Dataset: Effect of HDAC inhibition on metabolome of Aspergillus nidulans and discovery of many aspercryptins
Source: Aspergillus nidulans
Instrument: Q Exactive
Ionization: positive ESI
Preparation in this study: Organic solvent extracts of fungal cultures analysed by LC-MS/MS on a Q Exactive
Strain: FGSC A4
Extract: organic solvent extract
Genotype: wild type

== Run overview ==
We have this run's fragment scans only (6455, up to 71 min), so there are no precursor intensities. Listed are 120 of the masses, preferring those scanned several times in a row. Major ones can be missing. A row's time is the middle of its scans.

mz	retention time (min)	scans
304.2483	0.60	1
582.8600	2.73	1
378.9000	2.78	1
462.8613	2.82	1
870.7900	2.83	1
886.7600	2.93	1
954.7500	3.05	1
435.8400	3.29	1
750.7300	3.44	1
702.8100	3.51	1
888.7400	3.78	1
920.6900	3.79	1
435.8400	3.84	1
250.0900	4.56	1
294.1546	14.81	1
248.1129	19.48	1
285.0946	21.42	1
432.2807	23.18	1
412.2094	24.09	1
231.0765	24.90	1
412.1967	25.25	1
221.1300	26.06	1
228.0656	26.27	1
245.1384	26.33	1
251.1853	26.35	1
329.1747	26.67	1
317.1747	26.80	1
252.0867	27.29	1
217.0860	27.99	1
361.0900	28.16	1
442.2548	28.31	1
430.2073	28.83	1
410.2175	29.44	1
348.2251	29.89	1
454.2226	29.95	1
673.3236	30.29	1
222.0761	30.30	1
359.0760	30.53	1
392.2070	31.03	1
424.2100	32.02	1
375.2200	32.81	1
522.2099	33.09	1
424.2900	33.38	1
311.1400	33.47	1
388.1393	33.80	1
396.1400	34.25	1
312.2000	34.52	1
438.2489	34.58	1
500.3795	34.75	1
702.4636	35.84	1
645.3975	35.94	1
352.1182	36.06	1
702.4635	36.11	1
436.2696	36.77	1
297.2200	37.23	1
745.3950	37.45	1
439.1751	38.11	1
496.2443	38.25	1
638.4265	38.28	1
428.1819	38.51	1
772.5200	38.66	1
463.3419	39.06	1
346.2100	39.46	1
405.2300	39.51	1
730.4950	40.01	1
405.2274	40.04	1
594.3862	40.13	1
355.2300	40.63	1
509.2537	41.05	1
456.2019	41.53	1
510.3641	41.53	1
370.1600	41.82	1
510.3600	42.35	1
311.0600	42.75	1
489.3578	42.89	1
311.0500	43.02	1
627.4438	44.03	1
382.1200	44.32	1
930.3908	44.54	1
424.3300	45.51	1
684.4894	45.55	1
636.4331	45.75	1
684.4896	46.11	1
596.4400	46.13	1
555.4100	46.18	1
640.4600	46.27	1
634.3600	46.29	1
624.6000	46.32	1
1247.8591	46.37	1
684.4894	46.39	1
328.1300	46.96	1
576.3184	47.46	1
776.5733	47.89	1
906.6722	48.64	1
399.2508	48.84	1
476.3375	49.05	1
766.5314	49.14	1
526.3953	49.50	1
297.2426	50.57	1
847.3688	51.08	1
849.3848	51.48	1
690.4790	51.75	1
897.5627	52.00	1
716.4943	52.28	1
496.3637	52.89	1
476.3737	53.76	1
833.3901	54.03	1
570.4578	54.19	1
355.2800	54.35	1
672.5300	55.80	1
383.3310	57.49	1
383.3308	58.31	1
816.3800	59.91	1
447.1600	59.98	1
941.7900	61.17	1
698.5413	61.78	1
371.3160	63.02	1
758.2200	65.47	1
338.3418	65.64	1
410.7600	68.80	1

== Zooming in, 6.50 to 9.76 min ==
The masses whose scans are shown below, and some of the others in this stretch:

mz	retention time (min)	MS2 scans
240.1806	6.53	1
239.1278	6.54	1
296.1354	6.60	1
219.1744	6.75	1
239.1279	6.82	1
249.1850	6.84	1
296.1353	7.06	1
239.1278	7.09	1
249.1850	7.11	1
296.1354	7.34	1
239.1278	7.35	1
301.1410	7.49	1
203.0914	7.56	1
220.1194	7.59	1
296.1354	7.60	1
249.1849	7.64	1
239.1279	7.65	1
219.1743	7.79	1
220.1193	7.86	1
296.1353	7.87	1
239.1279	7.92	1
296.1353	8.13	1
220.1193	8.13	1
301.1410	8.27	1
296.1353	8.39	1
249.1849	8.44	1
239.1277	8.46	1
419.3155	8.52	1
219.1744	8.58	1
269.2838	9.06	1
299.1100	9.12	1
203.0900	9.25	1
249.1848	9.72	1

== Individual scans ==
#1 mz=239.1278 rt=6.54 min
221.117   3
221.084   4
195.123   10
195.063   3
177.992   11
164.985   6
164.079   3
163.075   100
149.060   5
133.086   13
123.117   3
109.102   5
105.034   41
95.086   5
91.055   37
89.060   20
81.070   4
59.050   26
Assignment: C13H19O4+; most likely C13H18O4 as [M+H]+. No structure assigned. Class: Benzene and substituted derivatives.
Peak assignments: 59.050 C3H7O+ loss of C10H12O3 | 81.070 C6H9+ loss of C7H10O4 | 89.060 C4H9O2+ loss of C9H10O2 | 91.055 C7H7+ loss of C6H12O4 | 95.086 C7H11+ loss of C6H8O4 | 105.034 C7H5O+ loss of C6H14O3 | 109.102 C8H13+ loss of C5H6O4 | 133.086 C6H13O3+ loss of C7H6O | 149.060 C9H9O2+ loss of C4H10O2 | 163.075 C10H11O2+ loss of C3H8O2

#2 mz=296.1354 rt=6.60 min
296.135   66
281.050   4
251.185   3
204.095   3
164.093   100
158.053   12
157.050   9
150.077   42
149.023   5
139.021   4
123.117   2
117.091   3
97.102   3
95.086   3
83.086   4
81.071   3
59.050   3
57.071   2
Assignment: C12H18N5O4+; most likely C12H17N5O4 as [M+H]+. No structure assigned. Class: Purine nucleosides.
Peak assignments: 149.023 C8H5O3+ loss of C4H13N5O | 150.077 C6H8N5+ loss of C6H10O4 | 157.050 C7H9O4+ loss of C5H9N5 | 164.093 C7H10N5+ loss of C5H8O4 | 296.135 precursor

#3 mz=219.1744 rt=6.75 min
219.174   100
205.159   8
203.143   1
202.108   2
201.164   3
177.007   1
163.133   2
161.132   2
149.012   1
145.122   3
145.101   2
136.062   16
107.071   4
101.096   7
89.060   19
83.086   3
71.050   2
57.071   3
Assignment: The ion is C15H23O+.

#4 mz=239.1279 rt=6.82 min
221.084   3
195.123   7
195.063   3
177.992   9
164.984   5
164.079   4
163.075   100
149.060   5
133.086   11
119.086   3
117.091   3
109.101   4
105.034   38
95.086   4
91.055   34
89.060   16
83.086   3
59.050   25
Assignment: C13H19O4+; most likely C13H18O4 as [M+H]+. No structure assigned.
Peak assignments: 59.050 C3H7O+ loss of C10H12O3 | 89.060 C4H9O2+ loss of C9H10O2 | 91.055 C7H7+ loss of C6H12O4 | 105.034 C7H5O+ loss of C6H14O3 | 109.101 C8H13+ loss of C5H6O4 | 133.086 C6H13O3+ loss of C7H6O | 149.060 C9H9O2+ loss of C4H10O2 | 163.075 C10H11O2+ loss of C3H8O2

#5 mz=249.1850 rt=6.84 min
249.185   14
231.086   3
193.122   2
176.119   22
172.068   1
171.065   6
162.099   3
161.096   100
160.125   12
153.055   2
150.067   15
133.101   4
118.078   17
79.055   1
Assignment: The ion is C16H25O2+.
Peak assignments: 118.078 C9H10+• | 133.101 C10H13+ loss of C6H12O2 | 150.067 C9H10O2+• | 160.125 C12H16+• | 161.096 C11H13O+ loss of C5H12O | 176.119 C12H16O+• | 249.185 precursor

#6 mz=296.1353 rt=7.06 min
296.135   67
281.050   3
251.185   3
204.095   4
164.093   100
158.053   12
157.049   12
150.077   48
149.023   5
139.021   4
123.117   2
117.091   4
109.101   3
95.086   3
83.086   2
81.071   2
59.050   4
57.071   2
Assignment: C12H18N5O4+; most likely C12H17N5O4 as [M+H]+. No structure assigned. Class: Purine nucleosides.
Peak assignments: 59.050 C3H7O+ | 149.023 C8H5O3+ loss of C4H13N5O | 150.077 C6H8N5+ loss of C6H10O4 | 157.049 C7H9O4+ loss of C5H9N5 | 164.093 C7H10N5+ loss of C5H8O4 | 296.135 precursor

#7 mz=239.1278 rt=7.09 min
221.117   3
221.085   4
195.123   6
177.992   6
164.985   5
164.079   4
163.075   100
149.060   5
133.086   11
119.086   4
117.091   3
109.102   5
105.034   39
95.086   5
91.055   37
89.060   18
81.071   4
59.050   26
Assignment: C13H19O4+; most likely C13H18O4 as [M+H]+. No structure assigned.
Peak assignments: 59.050 C3H7O+ loss of C10H12O3 | 89.060 C4H9O2+ loss of C9H10O2 | 91.055 C7H7+ loss of C6H12O4 | 95.086 C7H11+ loss of C6H8O4 | 105.034 C7H5O+ loss of C6H14O3 | 109.102 C8H13+ loss of C5H6O4 | 133.086 C6H13O3+ loss of C7H6O | 149.060 C9H9O2+ loss of C4H10O2 | 163.075 C10H11O2+ loss of C3H8O2

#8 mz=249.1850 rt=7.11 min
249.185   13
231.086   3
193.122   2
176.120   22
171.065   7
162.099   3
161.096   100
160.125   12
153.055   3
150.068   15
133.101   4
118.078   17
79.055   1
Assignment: The ion is C16H25O2+.
Peak assignments: 118.078 C9H10+• | 150.068 C9H10O2+• | 160.125 C12H16+• | 161.096 C11H13O+ loss of C5H12O | 176.120 C12H16O+• | 249.185 precursor

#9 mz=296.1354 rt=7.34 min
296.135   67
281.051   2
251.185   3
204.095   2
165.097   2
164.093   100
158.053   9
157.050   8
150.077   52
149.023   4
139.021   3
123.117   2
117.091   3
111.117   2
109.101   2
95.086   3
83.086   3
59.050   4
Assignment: C12H18N5O4+; most likely C12H17N5O4 as [M+H]+. No structure assigned. Class: Purine nucleosides.
Peak assignments: 149.023 C8H5O3+ loss of C4H13N5O | 150.077 C6H8N5+ loss of C6H10O4 | 157.050 C7H9O4+ loss of C5H9N5 | 164.093 C7H10N5+ loss of C5H8O4 | 296.135 precursor

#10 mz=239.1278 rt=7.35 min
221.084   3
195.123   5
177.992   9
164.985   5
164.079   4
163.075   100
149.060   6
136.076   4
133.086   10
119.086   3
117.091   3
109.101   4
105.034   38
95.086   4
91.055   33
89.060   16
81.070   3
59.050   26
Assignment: C13H19O4+; most likely C13H18O4 as [M+H]+. No structure assigned. Class: Benzene and substituted derivatives.
Peak assignments: 59.050 C3H7O+ loss of C10H12O3 | 89.060 C4H9O2+ loss of C9H10O2 | 91.055 C7H7+ loss of C6H12O4 | 95.086 C7H11+ loss of C6H8O4 | 105.034 C7H5O+ loss of C6H14O3 | 133.086 C6H13O3+ loss of C7H6O | 149.060 C9H9O2+ loss of C4H10O2 | 163.075 C10H11O2+ loss of C3H8O2

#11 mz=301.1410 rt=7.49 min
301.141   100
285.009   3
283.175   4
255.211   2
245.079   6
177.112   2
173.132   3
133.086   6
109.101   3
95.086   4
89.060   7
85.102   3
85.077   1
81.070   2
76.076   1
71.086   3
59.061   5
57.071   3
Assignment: C16H22NaO4+; most likely C16H22O4 as [M+Na]+. No structure assigned.
Peak assignments: 57.071 C4H9+ | 71.086 C5H11+ | 81.070 C6H9+ | 85.102 C6H13+ | 95.086 C7H11+ | 109.101 C8H13+ loss of C8H9NaO4 | 173.132 C13H17+ loss of C3H5NaO4 | 245.079 C12H14NaO4+ loss of C4H8 | 301.141 precursor

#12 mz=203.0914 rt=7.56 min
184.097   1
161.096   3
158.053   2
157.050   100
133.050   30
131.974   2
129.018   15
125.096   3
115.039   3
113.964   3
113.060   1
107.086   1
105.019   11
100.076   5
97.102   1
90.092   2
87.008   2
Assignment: Best ion formula, uncertain: C9H15O5+. May be an in-source fragment.
Peak assignments: 105.019 C3H5O4+ loss of C6H10O | 129.018 C5H5O4+ loss of C4H10O | 133.050 C5H9O4+ loss of C4H6O | 157.050 C7H9O4+ loss of C2H6O

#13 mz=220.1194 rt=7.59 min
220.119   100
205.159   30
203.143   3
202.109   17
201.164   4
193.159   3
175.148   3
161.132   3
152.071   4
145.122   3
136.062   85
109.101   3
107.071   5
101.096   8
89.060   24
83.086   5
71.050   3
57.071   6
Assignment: Zeatin, CC(=CCNc1nc[nH]c2ncnc1-2)CO or a close isomer (C10H13N5O, [M+H]+).
Candidates for C10H13N5O [M+H]+, with the chance of each: Zeatin, CC(=CCNc1nc[nH]c2ncnc1-2)CO 0.31 | something else 0.69
Peak assignments: 57.071 C4H9+ loss of C6H5N5O | 83.086 C6H11+ loss of C4H3N5O | 136.062 C5H6N5+ loss of C5H8O | 202.109 C10H12N5+ loss of H2O | 220.119 precursor

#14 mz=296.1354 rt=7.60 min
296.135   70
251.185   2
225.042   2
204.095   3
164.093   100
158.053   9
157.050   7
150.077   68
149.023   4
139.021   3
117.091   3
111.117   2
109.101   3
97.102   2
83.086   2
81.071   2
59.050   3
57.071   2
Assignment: C12H18N5O4+; most likely C12H17N5O4 as [M+H]+. No structure assigned.
Peak assignments: 150.077 C6H8N5+ loss of C6H10O4 | 157.050 C7H9O4+ loss of C5H9N5 | 164.093 C7H10N5+ loss of C5H8O4 | 296.135 precursor

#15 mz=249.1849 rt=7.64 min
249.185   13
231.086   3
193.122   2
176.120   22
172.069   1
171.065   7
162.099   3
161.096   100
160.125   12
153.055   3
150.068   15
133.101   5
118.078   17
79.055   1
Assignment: C16H25O2+; most likely C16H24O2 as [M+H]+. No structure assigned.
Peak assignments: 118.078 C9H10+• | 133.101 C10H13+ loss of C6H12O2 | 150.068 C9H10O2+• | 160.125 C12H16+• | 161.096 C11H13O+ loss of C5H12O | 176.120 C12H16O+• | 249.185 precursor

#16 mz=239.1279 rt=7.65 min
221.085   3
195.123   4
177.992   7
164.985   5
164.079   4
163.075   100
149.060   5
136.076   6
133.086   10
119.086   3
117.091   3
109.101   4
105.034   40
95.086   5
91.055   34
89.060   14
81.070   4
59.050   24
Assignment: C13H19O4+; most likely C13H18O4 as [M+H]+. No structure assigned. Class: Benzene and substituted derivatives.
Peak assignments: 59.050 C3H7O+ loss of C10H12O3 | 89.060 C4H9O2+ loss of C9H10O2 | 91.055 C7H7+ loss of C6H12O4 | 95.086 C7H11+ loss of C6H8O4 | 105.034 C7H5O+ loss of C6H14O3 | 109.101 C8H13+ loss of C5H6O4 | 133.086 C6H13O3+ loss of C7H6O | 149.060 C9H9O2+ loss of C4H10O2 | 163.075 C10H11O2+ loss of C3H8O2

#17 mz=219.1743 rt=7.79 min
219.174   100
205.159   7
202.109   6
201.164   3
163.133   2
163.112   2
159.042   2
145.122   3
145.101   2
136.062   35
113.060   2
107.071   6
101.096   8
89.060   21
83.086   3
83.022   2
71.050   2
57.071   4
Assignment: The ion is C15H23O+.

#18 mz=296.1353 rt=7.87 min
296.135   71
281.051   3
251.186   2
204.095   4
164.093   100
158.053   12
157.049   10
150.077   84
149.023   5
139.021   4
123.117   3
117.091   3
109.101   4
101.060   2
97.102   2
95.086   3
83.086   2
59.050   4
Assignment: C12H18N5O4+; most likely C12H17N5O4 as [M+H]+. No structure assigned. Class: Purine nucleosides.
Peak assignments: 149.023 C8H5O3+ loss of C4H13N5O | 150.077 C6H8N5+ loss of C6H10O4 | 157.049 C7H9O4+ loss of C5H9N5 | 164.093 C7H10N5+ loss of C5H8O4 | 296.135 precursor

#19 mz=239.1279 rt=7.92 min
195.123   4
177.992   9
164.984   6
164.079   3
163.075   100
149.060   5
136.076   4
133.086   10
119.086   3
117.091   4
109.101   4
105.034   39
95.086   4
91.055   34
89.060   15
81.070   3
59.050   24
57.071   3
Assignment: C13H19O4+; most likely C13H18O4 as [M+H]+. No structure assigned.
Peak assignments: 59.050 C3H7O+ loss of C10H12O3 | 89.060 C4H9O2+ loss of C9H10O2 | 91.055 C7H7+ loss of C6H12O4 | 95.086 C7H11+ loss of C6H8O4 | 105.034 C7H5O+ loss of C6H14O3 | 133.086 C6H13O3+ loss of C7H6O | 149.060 C9H9O2+ loss of C4H10O2 | 163.075 C10H11O2+ loss of C3H8O2

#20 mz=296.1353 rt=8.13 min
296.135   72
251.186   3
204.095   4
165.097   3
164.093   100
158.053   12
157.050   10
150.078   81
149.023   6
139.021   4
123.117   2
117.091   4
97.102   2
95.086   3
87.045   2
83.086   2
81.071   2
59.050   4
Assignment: C12H18N5O4+; most likely C12H17N5O4 as [M+H]+. No structure assigned. Class: Purine nucleosides.
Peak assignments: 59.050 C3H7O+ | 149.023 C8H5O3+ loss of C4H13N5O | 150.078 C6H8N5+ loss of C6H10O4 | 157.050 C7H9O4+ loss of C5H9N5 | 164.093 C7H10N5+ loss of C5H8O4 | 296.135 precursor

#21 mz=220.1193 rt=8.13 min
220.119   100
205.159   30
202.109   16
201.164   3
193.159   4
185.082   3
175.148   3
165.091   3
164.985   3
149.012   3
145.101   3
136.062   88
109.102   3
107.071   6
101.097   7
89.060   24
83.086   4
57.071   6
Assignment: Zeatin, CC(=CCNc1nc[nH]c2ncnc1-2)CO or a close isomer (C10H13N5O, [M+H]+). Class: Imidazopyrimidines.
Candidates for C10H13N5O [M+H]+, with the chance of each: Zeatin, CC(=CCNc1nc[nH]c2ncnc1-2)CO 0.31 | something else 0.69
Peak assignments: 57.071 C4H9+ loss of C6H5N5O | 83.086 C6H11+ loss of C4H3N5O | 136.062 C5H6N5+ loss of C5H8O | 202.109 C10H12N5+ loss of H2O | 220.119 precursor

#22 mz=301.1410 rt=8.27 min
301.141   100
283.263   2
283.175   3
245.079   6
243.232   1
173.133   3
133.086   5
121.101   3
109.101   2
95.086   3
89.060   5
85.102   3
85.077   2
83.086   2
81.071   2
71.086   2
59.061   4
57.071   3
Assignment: C16H22NaO4+; most likely C16H22O4 as [M+Na]+. No structure assigned.
Peak assignments: 57.071 C4H9+ | 71.086 C5H11+ | 81.071 C6H9+ | 83.086 C6H11+ | 85.102 C6H13+ | 95.086 C7H11+ | 109.101 C8H13+ loss of C8H9NaO4 | 121.101 C9H13+ loss of C7H9NaO4 | 173.133 C13H17+ loss of C3H5NaO4 | 245.079 C12H14NaO4+ loss of C4H8 | 301.141 precursor

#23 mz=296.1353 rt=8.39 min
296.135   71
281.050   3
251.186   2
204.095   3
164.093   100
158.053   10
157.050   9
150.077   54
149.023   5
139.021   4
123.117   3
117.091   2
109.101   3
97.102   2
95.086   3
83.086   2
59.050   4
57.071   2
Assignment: C12H18N5O4+; most likely C12H17N5O4 as [M+H]+. No structure assigned. Class: Purine nucleosides.
Peak assignments: 149.023 C8H5O3+ loss of C4H13N5O | 150.077 C6H8N5+ loss of C6H10O4 | 157.050 C7H9O4+ loss of C5H9N5 | 164.093 C7H10N5+ loss of C5H8O4 | 296.135 precursor

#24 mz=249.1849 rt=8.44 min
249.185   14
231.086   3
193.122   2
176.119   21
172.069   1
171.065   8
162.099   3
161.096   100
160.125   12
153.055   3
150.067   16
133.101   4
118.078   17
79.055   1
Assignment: The ion is C16H25O2+.
Peak assignments: 118.078 C9H10+• | 133.101 C10H13+ loss of C6H12O2 | 150.067 C9H10O2+• | 160.125 C12H16+• | 161.096 C11H13O+ loss of C5H12O | 176.119 C12H16O+• | 249.185 precursor

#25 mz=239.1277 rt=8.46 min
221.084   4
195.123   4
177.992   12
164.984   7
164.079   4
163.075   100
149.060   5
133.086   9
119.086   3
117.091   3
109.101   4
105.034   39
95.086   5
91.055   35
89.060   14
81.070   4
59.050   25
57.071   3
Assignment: C13H19O4+; most likely C13H18O4 as [M+H]+. No structure assigned. Class: Benzene and substituted derivatives.
Peak assignments: 59.050 C3H7O+ loss of C10H12O3 | 89.060 C4H9O2+ loss of C9H10O2 | 91.055 C7H7+ loss of C6H12O4 | 95.086 C7H11+ loss of C6H8O4 | 105.034 C7H5O+ loss of C6H14O3 | 109.101 C8H13+ loss of C5H6O4 | 133.086 C6H13O3+ loss of C7H6O | 149.060 C9H9O2+ loss of C4H10O2 | 163.075 C10H11O2+ loss of C3H8O2

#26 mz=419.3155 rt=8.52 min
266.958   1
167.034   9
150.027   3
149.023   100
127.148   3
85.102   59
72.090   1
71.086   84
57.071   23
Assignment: The ion is C26H43O4+.
Peak assignments: 57.071 C4H9+ | 71.086 C5H11+ | 85.102 C6H13+ | 149.023 C8H5O3+ | 167.034 C8H7O4+

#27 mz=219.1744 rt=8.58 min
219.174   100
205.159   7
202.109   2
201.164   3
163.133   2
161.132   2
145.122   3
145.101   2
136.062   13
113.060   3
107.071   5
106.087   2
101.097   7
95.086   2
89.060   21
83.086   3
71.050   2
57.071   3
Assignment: The ion is C15H23O+.

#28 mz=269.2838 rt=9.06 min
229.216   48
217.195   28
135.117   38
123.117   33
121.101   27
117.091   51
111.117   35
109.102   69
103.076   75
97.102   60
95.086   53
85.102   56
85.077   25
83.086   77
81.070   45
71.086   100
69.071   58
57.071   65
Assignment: Best ion formula, uncertain: C18H37O+.
Peak assignments: 57.071 C4H9+ | 69.071 C5H9+ | 71.086 C5H11+ loss of C13H26O | 81.070 C6H9+ | 83.086 C6H11+ loss of C12H26O | 85.102 C6H13+ loss of C12H24O | 95.086 C7H11+ | 97.102 C7H13+ loss of C11H24O | 109.102 C8H13+ | 111.117 C8H15+ loss of C10H22O | 123.117 C9H15+

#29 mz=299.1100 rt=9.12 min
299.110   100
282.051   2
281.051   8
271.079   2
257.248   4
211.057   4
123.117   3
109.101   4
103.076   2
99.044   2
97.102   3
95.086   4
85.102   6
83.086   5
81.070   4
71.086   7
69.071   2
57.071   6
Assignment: The ion is C12H20NaO7+.
Peak assignments: 57.071 C4H9+ | 69.071 C5H9+ | 71.086 C5H11+ | 81.070 C6H9+ | 83.086 C6H11+ | 85.102 C6H13+ | 95.086 C7H11+ | 97.102 C7H13+ | 99.044 C5H7O2+ | 103.076 C5H11O2+ loss of C7H9NaO5 | 109.101 C8H13+ loss of C4H7NaO7 | 123.117 C9H15+ loss of C3H5NaO7 | 211.057 C8H12NaO5+ loss of C4H8O2 | 271.079 C10H16NaO7+ loss of C2H4 | 299.110 precursor

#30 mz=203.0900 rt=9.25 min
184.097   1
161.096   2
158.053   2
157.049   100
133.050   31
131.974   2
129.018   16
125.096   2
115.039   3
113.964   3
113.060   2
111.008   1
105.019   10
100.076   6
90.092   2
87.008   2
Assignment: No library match. Formula: undetermined. Precursor loses C2H6O to 157.049. Small ions: 105.019 C3H5O4+, 100.076 C5H10NO+.

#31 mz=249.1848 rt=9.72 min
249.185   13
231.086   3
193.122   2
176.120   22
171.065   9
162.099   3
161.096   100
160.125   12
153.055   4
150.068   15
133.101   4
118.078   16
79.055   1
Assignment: C16H25O2+; most likely C16H24O2 as [M+H]+. No structure assigned.
Peak assignments: 118.078 C9H10+• | 133.101 C10H13+ loss of C6H12O2 | 150.068 C9H10O2+• | 160.125 C12H16+• | 161.096 C11H13O+ loss of C5H12O | 176.120 C12H16O+• | 249.185 precursor

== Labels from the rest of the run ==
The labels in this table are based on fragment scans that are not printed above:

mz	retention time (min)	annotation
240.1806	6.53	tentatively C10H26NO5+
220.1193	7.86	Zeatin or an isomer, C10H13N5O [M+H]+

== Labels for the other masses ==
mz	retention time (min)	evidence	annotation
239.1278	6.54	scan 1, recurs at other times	probably C13H18O4 [M+H]+ (perhaps background, or a peak's tail)
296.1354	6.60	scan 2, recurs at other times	probably C12H17N5O4 [M+H]+ (perhaps background, or a peak's tail)
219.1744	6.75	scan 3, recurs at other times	probably C15H23O+ (perhaps background, or a peak's tail)
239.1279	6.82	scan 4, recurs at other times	probably C13H18O4 [M+H]+ (perhaps background, or a peak's tail)
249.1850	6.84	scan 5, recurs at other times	C16H25O2+ (perhaps background, or a peak's tail)
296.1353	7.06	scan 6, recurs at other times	probably C12H17N5O4 [M+H]+ (perhaps background, or a peak's tail)
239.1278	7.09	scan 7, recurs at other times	probably C13H18O4 [M+H]+ (perhaps background, or a peak's tail)
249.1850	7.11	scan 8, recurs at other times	C16H25O2+ (perhaps background, or a peak's tail)
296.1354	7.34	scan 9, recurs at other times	probably C12H17N5O4 [M+H]+ (perhaps background, or a peak's tail)
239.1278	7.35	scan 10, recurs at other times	probably C13H18O4 [M+H]+ (perhaps background, or a peak's tail)
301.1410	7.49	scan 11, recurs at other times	probably C16H22O4 [M+Na]+ (perhaps background, or a peak's tail)
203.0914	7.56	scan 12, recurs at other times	tentatively C9H15O5+ (perhaps background, or a peak's tail)
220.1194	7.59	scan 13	Zeatin or an isomer, C10H13N5O [M+H]+
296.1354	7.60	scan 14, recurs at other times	probably C12H17N5O4 [M+H]+ (perhaps background, or a peak's tail)
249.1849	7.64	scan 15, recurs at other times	probably C16H24O2 [M+H]+ (perhaps background, or a peak's tail)
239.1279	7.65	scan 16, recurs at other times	probably C13H18O4 [M+H]+ (perhaps background, or a peak's tail)
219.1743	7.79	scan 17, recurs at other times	probably C15H23O+ (perhaps background, or a peak's tail)
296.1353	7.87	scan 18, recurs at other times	probably C12H17N5O4 [M+H]+ (perhaps background, or a peak's tail)
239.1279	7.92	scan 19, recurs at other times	probably C13H18O4 [M+H]+ (perhaps background, or a peak's tail)
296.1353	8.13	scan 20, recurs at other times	probably C12H17N5O4 [M+H]+ (perhaps background, or a peak's tail)
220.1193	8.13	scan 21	Zeatin or an isomer, C10H13N5O [M+H]+
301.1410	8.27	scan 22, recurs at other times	probably C16H22O4 [M+Na]+ (perhaps background, or a peak's tail)
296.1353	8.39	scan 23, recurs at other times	probably C12H17N5O4 [M+H]+ (perhaps background, or a peak's tail)
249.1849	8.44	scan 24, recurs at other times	C16H25O2+ (perhaps background, or a peak's tail)
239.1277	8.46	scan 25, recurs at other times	probably C13H18O4 [M+H]+ (perhaps background, or a peak's tail)
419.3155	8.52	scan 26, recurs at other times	C26H43O4+ (perhaps background, or a peak's tail)
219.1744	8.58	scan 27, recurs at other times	probably C15H23O+ (perhaps background, or a peak's tail)
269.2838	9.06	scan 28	tentatively C18H37O+
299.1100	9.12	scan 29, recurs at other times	C12H20NaO7+ (perhaps background, or a peak's tail)
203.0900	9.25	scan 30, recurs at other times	not assigned (perhaps background, or a peak's tail)
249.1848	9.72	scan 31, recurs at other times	probably C16H24O2 [M+H]+ (perhaps background, or a peak's tail)